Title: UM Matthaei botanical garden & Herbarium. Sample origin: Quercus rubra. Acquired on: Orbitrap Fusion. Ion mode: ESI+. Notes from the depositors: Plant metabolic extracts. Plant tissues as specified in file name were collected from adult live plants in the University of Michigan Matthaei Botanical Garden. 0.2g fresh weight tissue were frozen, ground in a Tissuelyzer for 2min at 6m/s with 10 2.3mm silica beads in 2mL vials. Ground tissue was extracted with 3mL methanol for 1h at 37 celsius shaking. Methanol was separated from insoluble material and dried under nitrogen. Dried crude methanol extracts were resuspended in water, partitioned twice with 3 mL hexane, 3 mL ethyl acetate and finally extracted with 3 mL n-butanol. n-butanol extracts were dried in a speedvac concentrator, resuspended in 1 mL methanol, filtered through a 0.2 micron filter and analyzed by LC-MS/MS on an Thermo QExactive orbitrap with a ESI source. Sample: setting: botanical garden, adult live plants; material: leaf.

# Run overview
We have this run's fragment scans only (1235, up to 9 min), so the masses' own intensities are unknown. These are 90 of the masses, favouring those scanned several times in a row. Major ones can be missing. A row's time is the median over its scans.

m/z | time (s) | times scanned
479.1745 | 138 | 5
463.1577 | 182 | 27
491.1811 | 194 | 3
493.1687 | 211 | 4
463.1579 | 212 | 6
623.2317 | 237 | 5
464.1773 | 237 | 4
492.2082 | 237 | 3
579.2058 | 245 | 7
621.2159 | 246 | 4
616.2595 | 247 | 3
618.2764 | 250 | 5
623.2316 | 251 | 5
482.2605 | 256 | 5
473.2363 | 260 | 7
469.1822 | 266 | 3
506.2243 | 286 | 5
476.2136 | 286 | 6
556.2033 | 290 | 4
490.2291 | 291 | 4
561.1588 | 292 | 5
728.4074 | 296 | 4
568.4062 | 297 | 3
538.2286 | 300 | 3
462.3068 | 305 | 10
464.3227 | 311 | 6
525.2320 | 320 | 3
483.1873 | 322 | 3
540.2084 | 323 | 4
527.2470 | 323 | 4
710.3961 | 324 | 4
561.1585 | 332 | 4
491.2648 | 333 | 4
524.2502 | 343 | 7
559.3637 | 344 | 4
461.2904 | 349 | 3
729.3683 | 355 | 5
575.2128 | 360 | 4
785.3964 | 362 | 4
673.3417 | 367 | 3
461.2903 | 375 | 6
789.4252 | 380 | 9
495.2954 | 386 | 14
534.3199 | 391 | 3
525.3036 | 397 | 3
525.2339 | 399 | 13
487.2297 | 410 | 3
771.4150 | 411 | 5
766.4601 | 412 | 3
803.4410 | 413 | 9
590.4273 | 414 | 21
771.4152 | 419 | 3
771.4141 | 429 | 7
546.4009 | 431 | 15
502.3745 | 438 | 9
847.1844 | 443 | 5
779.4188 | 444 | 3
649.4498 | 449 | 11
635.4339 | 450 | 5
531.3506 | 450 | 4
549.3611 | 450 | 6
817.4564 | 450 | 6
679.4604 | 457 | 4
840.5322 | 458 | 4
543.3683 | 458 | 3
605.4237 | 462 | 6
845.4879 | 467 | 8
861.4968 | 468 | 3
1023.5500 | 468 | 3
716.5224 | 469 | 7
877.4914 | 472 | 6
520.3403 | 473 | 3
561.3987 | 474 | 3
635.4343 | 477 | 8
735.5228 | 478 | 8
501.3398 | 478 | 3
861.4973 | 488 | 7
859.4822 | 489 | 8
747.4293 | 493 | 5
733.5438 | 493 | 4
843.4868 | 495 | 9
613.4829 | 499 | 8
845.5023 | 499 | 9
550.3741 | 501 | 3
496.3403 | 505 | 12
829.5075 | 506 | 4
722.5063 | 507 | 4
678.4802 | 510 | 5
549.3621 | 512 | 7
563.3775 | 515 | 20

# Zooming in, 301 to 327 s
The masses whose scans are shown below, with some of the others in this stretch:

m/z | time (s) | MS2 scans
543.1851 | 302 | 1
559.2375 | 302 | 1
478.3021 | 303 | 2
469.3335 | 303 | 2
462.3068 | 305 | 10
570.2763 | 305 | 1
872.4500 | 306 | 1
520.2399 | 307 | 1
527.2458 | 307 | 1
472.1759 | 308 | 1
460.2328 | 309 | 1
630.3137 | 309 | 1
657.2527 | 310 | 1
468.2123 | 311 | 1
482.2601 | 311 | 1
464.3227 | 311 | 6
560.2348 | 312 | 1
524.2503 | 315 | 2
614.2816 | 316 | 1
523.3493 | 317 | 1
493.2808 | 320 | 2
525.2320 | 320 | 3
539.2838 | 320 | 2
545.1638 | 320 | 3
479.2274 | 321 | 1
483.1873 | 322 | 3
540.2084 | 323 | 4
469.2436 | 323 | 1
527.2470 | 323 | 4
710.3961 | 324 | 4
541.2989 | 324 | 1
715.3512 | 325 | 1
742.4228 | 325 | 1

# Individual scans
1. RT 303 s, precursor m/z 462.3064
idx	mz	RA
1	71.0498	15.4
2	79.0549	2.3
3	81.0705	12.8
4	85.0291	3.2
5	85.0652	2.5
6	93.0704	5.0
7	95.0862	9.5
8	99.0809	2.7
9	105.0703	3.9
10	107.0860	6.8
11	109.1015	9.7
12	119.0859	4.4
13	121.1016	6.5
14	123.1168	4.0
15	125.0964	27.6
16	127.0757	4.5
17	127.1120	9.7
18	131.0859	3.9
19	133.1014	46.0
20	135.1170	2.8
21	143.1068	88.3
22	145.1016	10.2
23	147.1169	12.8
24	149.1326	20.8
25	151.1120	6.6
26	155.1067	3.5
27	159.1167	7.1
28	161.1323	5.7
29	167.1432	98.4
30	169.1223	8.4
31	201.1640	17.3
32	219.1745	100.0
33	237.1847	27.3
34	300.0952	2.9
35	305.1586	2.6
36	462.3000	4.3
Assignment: C23H44NO8+; most likely C23H40O8 as [M+NH4]+. No structure assigned.
Peaks: m/z 71.0498 C4H7O+; m/z 81.0705 C6H9+; m/z 93.0704 C7H9+; m/z 95.0862 C7H11+; m/z 107.0860 C8H11+; m/z 109.1015 C8H13+; m/z 119.0859 C9H11+; m/z 121.1016 C9H13+; m/z 125.0964 C8H13O+; m/z 127.0757 C7H11O2+; m/z 127.1120 C8H15O+; m/z 133.1014 C10H13+; m/z 143.1068 C8H15O2+; m/z 145.1016 C11H13+; m/z 147.1169 C11H15+; m/z 149.1326 C11H17+; m/z 151.1120 C10H15O+; m/z 159.1167 C12H15+; m/z 161.1323 C12H17+; m/z 167.1432 C11H19O+; m/z 169.1223 C10H17O2+; m/z 201.1640 C15H21+; m/z 219.1745 C15H23O+; m/z 237.1847 C15H25O2+

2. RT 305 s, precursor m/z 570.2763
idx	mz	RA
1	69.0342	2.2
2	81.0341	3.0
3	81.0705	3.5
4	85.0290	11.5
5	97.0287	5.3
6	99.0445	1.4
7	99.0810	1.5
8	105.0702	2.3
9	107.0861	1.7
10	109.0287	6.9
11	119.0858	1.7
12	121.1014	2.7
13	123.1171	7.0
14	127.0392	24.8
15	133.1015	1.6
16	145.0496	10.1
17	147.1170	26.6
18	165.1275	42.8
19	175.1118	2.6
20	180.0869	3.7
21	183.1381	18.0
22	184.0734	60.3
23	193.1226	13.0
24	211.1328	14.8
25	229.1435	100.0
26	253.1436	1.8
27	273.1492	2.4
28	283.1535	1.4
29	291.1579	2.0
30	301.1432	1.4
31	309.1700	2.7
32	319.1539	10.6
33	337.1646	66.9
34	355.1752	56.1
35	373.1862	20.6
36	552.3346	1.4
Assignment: Small ions: 147.1170 C11H15+, 127.0392 C6H7O3+, 123.1171 C9H15+, 109.0287 C6H5O2+, 97.0287 C5H5O2+, 85.0290 C4H5O2+. Formula: undetermined. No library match.

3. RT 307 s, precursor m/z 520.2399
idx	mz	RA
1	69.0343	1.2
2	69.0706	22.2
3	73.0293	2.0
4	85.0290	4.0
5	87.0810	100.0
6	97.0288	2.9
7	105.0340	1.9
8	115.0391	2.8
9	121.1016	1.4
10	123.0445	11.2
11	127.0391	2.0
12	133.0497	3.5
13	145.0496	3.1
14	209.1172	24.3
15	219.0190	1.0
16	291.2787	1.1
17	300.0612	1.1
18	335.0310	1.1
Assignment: Ion formula probably C23H38NO12+. A better scan would help confirm this.
Candidates for C23H34O12 [M+NH4]+, with the chance of each: CC=Cc1cc(OC)c(OC2OC(COC3OC(C)C(O)C(O)C3O)C(O)C(O)C2O)c(OC)c1 16%; something else 84%
Peaks: m/z 69.0706 C5H9+; m/z 85.0290 C4H5O2+; m/z 87.0810 C5H11O+; m/z 123.0445 C7H7O2+; m/z 209.1172 C12H17O3+

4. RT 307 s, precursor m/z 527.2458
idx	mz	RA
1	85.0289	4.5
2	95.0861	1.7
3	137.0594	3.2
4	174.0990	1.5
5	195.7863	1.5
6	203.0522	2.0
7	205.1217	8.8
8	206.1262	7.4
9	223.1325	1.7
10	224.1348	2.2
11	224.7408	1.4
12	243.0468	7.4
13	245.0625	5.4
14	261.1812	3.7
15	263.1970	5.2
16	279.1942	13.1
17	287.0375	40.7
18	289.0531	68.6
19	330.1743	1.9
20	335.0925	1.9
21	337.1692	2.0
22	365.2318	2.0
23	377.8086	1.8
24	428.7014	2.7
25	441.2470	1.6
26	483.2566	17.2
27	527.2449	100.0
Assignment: C24H40NaO11+; most likely C24H40O11 as [M+Na]+. No structure assigned.
Peaks: m/z 85.0289 C4H5O2+; m/z 137.0594 C8H9O2+; m/z 205.1217 C13H17O2+; m/z 243.0468 C8H12NaO7+; m/z 245.0625 C8H14NaO7+; m/z 279.1942 C15H28NaO3+; m/z 287.0375 C9H12NaO9+; m/z 289.0531 C9H14NaO9+; m/z 483.2566 C23H40NaO9+ (CO2 lost); m/z 527.2449 C24H40NaO11+ precursor

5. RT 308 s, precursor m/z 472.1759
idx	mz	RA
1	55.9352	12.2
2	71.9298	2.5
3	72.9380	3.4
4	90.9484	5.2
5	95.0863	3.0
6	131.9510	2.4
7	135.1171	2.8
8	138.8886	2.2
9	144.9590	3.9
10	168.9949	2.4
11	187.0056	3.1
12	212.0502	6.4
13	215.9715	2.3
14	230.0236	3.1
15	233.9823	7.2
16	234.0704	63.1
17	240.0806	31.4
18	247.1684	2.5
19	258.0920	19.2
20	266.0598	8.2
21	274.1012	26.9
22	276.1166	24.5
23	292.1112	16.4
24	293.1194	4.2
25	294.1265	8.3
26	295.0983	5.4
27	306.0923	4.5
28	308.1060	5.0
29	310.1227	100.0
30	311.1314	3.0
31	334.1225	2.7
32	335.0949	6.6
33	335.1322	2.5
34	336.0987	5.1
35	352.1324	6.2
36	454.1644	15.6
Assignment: Likely iron adduct ion: FeC18H39NO7Cl+.

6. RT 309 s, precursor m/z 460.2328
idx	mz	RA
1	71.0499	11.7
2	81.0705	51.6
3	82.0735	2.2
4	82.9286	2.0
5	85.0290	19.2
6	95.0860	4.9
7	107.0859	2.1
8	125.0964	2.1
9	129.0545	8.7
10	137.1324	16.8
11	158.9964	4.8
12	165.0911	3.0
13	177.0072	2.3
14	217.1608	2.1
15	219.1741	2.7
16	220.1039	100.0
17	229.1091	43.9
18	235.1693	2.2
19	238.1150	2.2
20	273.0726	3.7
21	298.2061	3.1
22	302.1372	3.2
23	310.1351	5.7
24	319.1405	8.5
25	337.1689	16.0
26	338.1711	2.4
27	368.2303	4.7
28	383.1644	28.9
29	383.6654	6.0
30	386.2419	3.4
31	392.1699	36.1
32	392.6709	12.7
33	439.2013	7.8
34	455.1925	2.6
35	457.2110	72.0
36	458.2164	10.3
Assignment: Ion formula probably C25H34NO7+. A better scan would help confirm this.

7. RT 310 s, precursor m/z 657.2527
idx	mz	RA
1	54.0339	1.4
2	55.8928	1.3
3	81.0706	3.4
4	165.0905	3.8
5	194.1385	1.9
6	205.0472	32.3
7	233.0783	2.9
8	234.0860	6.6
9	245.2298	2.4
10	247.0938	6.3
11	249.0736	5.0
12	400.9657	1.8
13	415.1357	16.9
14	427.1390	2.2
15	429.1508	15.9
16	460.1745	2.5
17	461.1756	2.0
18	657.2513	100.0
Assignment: C32H42NaO13+; most likely C32H42O13 as [M+Na]+. No structure assigned.
Candidates for C32H42O13 [M+Na]+, with the chance of each: COc1cc(C(O)C(CO)Oc2c(OC)cc(C(O)C(CO)Oc3c(OC)cc(CCCO)cc3OC)cc2OC)ccc1O (in silico) 13%; something else 87%
Peaks: m/z 81.0706 C6H9+; m/z 165.0905 C10H13O2+; m/z 205.0472 C9H10NaO4+; m/z 233.0783 C11H14NaO4+; m/z 234.0860 C11H15NaO4+•; m/z 247.0938 C12H16NaO4+; m/z 249.0736 C11H14NaO5+; m/z 415.1357 C20H24NaO8+; m/z 429.1508 C21H26NaO8+; m/z 657.2513 C32H42NaO13+ precursor

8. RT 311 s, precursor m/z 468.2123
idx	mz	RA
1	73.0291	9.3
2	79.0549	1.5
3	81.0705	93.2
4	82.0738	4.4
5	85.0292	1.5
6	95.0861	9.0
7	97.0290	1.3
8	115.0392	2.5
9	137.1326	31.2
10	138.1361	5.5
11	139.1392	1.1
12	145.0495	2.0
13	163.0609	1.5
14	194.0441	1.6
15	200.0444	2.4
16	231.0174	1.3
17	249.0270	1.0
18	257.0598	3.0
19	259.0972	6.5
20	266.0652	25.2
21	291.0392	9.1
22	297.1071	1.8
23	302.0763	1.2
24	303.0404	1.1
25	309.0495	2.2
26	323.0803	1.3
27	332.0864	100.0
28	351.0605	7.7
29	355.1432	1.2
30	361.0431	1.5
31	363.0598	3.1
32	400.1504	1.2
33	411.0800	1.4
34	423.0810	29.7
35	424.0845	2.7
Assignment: Small ions: 137.1326 C10H17+, 95.0861 C7H11+, 81.0705 C6H9+, 73.0291 C3H5O2+. Formula candidates: C25H30N3O6+ 0.28. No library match.

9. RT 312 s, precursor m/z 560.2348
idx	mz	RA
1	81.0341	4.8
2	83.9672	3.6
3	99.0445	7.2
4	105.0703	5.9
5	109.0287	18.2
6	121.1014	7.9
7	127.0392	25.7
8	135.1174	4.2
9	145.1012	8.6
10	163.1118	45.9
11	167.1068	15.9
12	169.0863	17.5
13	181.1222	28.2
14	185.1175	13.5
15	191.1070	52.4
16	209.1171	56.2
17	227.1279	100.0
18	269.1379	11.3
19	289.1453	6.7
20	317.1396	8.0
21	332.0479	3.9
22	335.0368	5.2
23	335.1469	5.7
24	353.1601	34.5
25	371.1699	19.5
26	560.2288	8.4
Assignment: C25H38NO13+; most likely C25H34O13 as [M+NH4]+. No structure assigned.
Peaks: m/z 81.0341 C5H5O+; m/z 99.0445 C5H7O2+; m/z 105.0703 C8H9+; m/z 109.0287 C6H5O2+; m/z 121.1014 C9H13+; m/z 127.0392 C6H7O3+; m/z 135.1174 C10H15+; m/z 145.1012 C11H13+; m/z 163.1118 C11H15O+; m/z 167.1068 C10H15O2+; m/z 169.0863 C9H13O3+; m/z 181.1222 C11H17O2+; m/z 185.1175 C10H17O3+; m/z 191.1070 C12H15O2+; m/z 209.1171 C12H17O3+; m/z 227.1279 C12H19O4+; m/z 269.1379 C14H21O5+; m/z 317.1396 C18H21O5+; m/z 353.1601 C18H25O7+; m/z 371.1699 C18H27O8+ (C7H11NO5 lost); m/z 560.2288 C25H38NO13+ precursor

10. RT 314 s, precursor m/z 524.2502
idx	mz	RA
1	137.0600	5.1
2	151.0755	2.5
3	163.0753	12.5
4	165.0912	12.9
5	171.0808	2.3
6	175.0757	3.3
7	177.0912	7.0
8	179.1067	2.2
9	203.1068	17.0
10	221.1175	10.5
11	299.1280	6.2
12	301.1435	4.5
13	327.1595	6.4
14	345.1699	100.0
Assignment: C26H38NO10+; most likely C26H34O10 as [M+NH4]+. No structure assigned. Class: 2-arylbenzofuran flavonoids.
Peaks: m/z 137.0600 C8H9O2+; m/z 163.0753 C10H11O2+; m/z 165.0912 C10H13O2+; m/z 177.0912 C11H13O2+; m/z 203.1068 C13H15O2+; m/z 221.1175 C13H17O3+; m/z 299.1280 C18H19O4+; m/z 301.1435 C18H21O4+; m/z 327.1595 C20H23O4+ (C6H15NO6 lost); m/z 345.1699 C20H25O5+ (C6H13NO5 lost)

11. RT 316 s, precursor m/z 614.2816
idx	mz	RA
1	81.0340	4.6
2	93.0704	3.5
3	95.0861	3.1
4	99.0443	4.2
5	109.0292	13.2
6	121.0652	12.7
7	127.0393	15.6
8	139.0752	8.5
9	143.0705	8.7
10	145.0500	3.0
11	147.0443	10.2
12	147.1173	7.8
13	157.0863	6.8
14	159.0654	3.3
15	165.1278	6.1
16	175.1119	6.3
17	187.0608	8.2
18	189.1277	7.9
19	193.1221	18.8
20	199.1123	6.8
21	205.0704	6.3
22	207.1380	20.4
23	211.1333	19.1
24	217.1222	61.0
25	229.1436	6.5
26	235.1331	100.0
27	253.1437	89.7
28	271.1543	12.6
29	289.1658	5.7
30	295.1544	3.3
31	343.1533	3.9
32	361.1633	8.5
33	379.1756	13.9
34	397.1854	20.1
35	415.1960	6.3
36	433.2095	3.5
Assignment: C29H44NO13+; most likely C29H40O13 as [M+NH4]+. No structure assigned.
Peaks: m/z 81.0340 C5H5O+; m/z 99.0443 C5H7O2+; m/z 109.0292 C6H5O2+; m/z 121.0652 C8H9O+; m/z 127.0393 C6H7O3+; m/z 139.0752 C8H11O2+; m/z 143.0705 C7H11O3+; m/z 147.0443 C9H7O2+; m/z 147.1173 C11H15+; m/z 157.0863 C8H13O3+; m/z 165.1278 C11H17O+; m/z 175.1119 C12H15O+; m/z 187.0608 C8H11O5+; m/z 189.1277 C13H17O+; m/z 193.1221 C12H17O2+; m/z 199.1123 C14H15O+; m/z 205.0704 C8H13O6+; m/z 207.1380 C13H19O2+; m/z 211.1333 C12H19O3+; m/z 217.1222 C14H17O2+; m/z 229.1436 C12H21O4+; m/z 235.1331 C14H19O3+; m/z 253.1437 C14H21O4+; m/z 271.1543 C14H23O5+; m/z 289.1658 C14H25O6+; m/z 361.1633 C20H25O6+; m/z 379.1756 C20H27O7+; m/z 397.1854 C20H29O8+; m/z 415.1960 C20H31O9+ (C9H13NO4 lost)

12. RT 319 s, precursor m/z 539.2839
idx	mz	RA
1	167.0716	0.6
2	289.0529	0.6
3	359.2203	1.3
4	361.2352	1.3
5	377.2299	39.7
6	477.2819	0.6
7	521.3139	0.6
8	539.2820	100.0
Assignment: C26H44NaO10+; most likely C26H44O10 as [M+Na]+. No structure assigned.
Peaks: m/z 377.2299 C20H34NaO5+ (C6H10O5 lost); m/z 539.2820 C26H44NaO10+ precursor

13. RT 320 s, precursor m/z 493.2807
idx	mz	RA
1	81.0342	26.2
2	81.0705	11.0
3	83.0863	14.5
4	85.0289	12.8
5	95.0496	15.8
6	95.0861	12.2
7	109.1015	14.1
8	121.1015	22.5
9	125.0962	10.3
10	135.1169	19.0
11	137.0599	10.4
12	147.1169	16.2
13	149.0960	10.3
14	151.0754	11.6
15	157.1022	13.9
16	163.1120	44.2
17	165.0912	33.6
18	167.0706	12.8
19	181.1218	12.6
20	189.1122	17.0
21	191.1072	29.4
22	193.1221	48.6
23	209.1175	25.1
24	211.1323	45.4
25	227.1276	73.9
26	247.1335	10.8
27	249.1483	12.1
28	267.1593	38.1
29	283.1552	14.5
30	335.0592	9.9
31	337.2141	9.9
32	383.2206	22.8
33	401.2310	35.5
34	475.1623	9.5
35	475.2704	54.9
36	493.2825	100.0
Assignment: Losses from the precursor: H2O to 475.2704. Formula candidates: C27H41O8+ 0.83; C28H37N4O4+ 0.14. Under C27H41O8+: assigned product ions: 475.2704 C27H39O7+, 401.2310 C24H33O5+, 383.2206 C24H31O4+, 283.1552 C15H23O5+, 267.1593 C15H23O4+, 249.1483 C15H21O3+, 247.1335 C15H19O3+, 227.1276 C12H19O4+, 211.1323 C12H19O3+, 209.1175 C12H17O3+, 193.1221 C12H17O2+, 191.1072 C12H15O2+, 189.1122 C9H17O4+, 181.1218 C11H17O2+, 167.0706 C9H11O3+, 165.0912 C10H13O2+, 163.1120 C11H15O+, 157.1022 C12H13+, 151.0754 C9H11O2+, 149.0960 C10H13O+, 147.1169 C11H15+, 137.0599 C8H9O2+, 135.1169 C10H15+, 125.0962 C8H13O+, 121.1015 C9H13+, 109.1015 C8H13+, 95.0861 C7H11+, 95.0496 C6H7O+, 85.0289 C4H5O2+, 83.0863 C6H11+, 81.0705 C6H9+, 81.0342 C5H5O+. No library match.

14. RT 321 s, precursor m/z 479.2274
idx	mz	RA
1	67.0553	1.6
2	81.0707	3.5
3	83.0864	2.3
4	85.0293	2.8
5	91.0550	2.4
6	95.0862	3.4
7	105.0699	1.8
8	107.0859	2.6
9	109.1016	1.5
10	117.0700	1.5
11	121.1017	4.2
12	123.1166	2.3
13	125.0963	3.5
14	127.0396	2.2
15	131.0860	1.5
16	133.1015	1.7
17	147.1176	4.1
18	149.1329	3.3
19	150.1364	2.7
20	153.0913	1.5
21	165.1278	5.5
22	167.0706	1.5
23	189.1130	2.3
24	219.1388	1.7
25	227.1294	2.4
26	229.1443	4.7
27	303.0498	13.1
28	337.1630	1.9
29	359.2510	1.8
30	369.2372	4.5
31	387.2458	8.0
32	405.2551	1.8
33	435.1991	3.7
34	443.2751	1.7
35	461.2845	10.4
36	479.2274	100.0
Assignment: Ion formula probably C25H35O9+.
Peaks: m/z 81.0707 C6H9+; m/z 83.0864 C6H11+; m/z 85.0293 C4H5O2+; m/z 91.0550 C7H7+; m/z 95.0862 C7H11+; m/z 105.0699 C8H9+; m/z 107.0859 C8H11+; m/z 109.1016 C8H13+; m/z 117.0700 C9H9+; m/z 121.1017 C9H13+; m/z 123.1166 C9H15+; m/z 125.0963 C8H13O+; m/z 127.0396 C6H7O3+; m/z 131.0860 C10H11+; m/z 133.1015 C10H13+; m/z 147.1176 C11H15+; m/z 149.1329 C11H17+; m/z 153.0913 C9H13O2+; m/z 165.1278 C11H17O+; m/z 167.0706 C9H11O3+; m/z 189.1130 C9H17O4+; m/z 219.1388 C14H19O2+; m/z 229.1443 C12H21O4+; m/z 479.2274 C25H35O9+ precursor

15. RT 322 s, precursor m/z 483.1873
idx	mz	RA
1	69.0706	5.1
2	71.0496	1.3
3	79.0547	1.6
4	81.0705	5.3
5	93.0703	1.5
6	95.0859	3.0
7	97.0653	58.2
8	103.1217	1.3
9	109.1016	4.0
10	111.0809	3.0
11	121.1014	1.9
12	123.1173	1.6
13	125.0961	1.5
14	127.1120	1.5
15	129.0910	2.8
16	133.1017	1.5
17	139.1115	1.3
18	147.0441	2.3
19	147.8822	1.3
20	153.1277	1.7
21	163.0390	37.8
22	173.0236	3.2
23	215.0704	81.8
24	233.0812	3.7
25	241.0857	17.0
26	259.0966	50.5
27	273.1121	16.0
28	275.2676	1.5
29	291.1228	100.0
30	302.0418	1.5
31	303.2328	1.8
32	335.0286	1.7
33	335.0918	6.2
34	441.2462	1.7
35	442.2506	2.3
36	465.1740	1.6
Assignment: C23H31O11+; most likely C23H30O11 as [M+H]+. No structure assigned.
Peaks: m/z 69.0706 C5H9+; m/z 81.0705 C6H9+; m/z 97.0653 C6H9O+; m/z 109.1016 C8H13+; m/z 163.0390 C9H7O3+; m/z 215.0704 C13H11O3+; m/z 241.0857 C15H13O3+; m/z 259.0966 C15H15O4+; m/z 273.1121 C16H17O4+; m/z 291.1228 C16H19O5+ (C7H12O6 lost); m/z 335.0918 C20H15O5+

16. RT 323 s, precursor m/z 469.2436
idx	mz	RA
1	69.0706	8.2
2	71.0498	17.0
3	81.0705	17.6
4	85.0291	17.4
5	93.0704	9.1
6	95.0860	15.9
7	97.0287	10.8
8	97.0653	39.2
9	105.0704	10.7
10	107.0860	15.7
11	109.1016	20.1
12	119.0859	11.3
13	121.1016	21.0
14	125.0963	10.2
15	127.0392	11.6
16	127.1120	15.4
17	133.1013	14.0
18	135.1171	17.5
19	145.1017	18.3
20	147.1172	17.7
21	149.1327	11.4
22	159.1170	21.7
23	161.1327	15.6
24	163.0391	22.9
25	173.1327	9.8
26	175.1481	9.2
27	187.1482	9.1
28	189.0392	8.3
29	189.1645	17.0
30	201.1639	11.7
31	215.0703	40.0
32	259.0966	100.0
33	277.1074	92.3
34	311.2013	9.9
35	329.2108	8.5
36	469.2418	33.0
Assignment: The ion is C24H37O9+. A better scan would help confirm this.
Peaks: m/z 69.0706 C5H9+; m/z 71.0498 C4H7O+; m/z 81.0705 C6H9+; m/z 85.0291 C4H5O2+; m/z 93.0704 C7H9+; m/z 95.0860 C7H11+; m/z 97.0287 C5H5O2+; m/z 97.0653 C6H9O+; m/z 105.0704 C8H9+; m/z 107.0860 C8H11+; m/z 109.1016 C8H13+; m/z 119.0859 C9H11+; m/z 121.1016 C9H13+; m/z 125.0963 C8H13O+; m/z 127.0392 C6H7O3+; m/z 127.1120 C8H15O+; m/z 133.1013 C10H13+; m/z 135.1171 C10H15+; m/z 145.1017 C11H13+; m/z 147.1172 C11H15+; m/z 149.1327 C11H17+; m/z 159.1170 C12H15+; m/z 161.1327 C12H17+; m/z 163.0391 C9H7O3+; m/z 173.1327 C13H17+; m/z 175.1481 C13H19+; m/z 187.1482 C14H19+; m/z 189.0392 C7H9O6+; m/z 189.1645 C14H21+; m/z 201.1639 C15H21+; m/z 215.0703 C13H11O3+; m/z 277.1074 C15H17O5+ (C9H20O4 lost); m/z 311.2013 C21H27O2+; m/z 329.2108 C21H29O3+ (C3H8O6 lost); m/z 469.2418 C24H37O9+ precursor

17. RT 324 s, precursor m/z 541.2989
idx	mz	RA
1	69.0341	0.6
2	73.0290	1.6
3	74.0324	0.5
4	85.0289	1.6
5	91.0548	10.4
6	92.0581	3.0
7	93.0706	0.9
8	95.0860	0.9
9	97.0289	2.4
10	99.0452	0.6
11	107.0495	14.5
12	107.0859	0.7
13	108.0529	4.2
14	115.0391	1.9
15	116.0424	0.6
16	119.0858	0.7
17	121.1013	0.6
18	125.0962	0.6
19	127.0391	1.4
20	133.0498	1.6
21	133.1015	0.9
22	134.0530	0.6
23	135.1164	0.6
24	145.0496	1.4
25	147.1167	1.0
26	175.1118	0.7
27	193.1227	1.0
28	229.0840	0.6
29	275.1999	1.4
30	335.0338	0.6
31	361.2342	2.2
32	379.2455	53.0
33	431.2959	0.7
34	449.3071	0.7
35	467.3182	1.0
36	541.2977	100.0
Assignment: Losses from the precursor: C6H10O5 to 379.2455. Small ions: 107.0495 C7H7O+, 91.0548 C7H7+. Formula: undetermined. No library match.

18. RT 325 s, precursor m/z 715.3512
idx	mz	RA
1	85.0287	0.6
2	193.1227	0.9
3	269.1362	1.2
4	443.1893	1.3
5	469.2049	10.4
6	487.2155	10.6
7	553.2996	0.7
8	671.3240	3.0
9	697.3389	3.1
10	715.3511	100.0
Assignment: Losses from the precursor: H2O to 697.3389. Formula candidates: C33H56NaO15+ 0.82. The first would be C33H56O15 as [M+Na]+. Under C33H56NaO15+: assigned product ions: 697.3389 C33H54NaO14+, 671.3240 C31H52NaO14+, 269.1362 C12H22NaO5+, 193.1227 C12H17O2+, 85.0287 C4H5O2+. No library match.

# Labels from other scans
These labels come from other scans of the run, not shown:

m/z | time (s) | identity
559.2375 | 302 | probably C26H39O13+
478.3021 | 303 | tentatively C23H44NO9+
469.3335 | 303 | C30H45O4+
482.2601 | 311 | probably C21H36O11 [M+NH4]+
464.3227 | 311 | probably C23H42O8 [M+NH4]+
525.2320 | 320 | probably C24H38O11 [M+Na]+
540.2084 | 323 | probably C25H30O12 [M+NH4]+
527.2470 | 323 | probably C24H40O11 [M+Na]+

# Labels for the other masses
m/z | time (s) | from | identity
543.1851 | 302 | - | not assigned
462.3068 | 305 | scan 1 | probably C23H40O8 [M+NH4]+
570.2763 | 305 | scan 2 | not assigned
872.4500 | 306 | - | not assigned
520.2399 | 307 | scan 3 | tentatively C23H38NO12+
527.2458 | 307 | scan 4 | probably C24H40O11 [M+Na]+
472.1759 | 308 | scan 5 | probably an iron adduct ion
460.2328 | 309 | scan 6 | tentatively C25H34NO7+
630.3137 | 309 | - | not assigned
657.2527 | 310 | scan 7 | probably C32H42O13 [M+Na]+
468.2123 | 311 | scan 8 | not assigned
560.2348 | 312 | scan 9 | probably C25H34O13 [M+NH4]+
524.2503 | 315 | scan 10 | probably C26H34O10 [M+NH4]+
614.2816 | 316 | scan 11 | probably C29H40O13 [M+NH4]+
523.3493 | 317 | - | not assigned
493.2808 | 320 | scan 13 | not assigned
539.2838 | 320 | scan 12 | probably C26H44O10 [M+Na]+
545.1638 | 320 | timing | probably [M+Na]+ of the molecule that gives 540.2084 (C25H30O12)
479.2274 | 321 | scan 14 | tentatively C25H35O9+
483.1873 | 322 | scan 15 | probably C23H30O11 [M+H]+
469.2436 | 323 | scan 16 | probably C24H37O9+
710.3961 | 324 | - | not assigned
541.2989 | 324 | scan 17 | not assigned
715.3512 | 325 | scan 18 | not assigned
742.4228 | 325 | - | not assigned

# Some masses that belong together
- At 323 s, 2 masses probably come from one molecule, C25H30O12: 540.2084 [M+NH4]+ and 545.1638 [M+Na]+.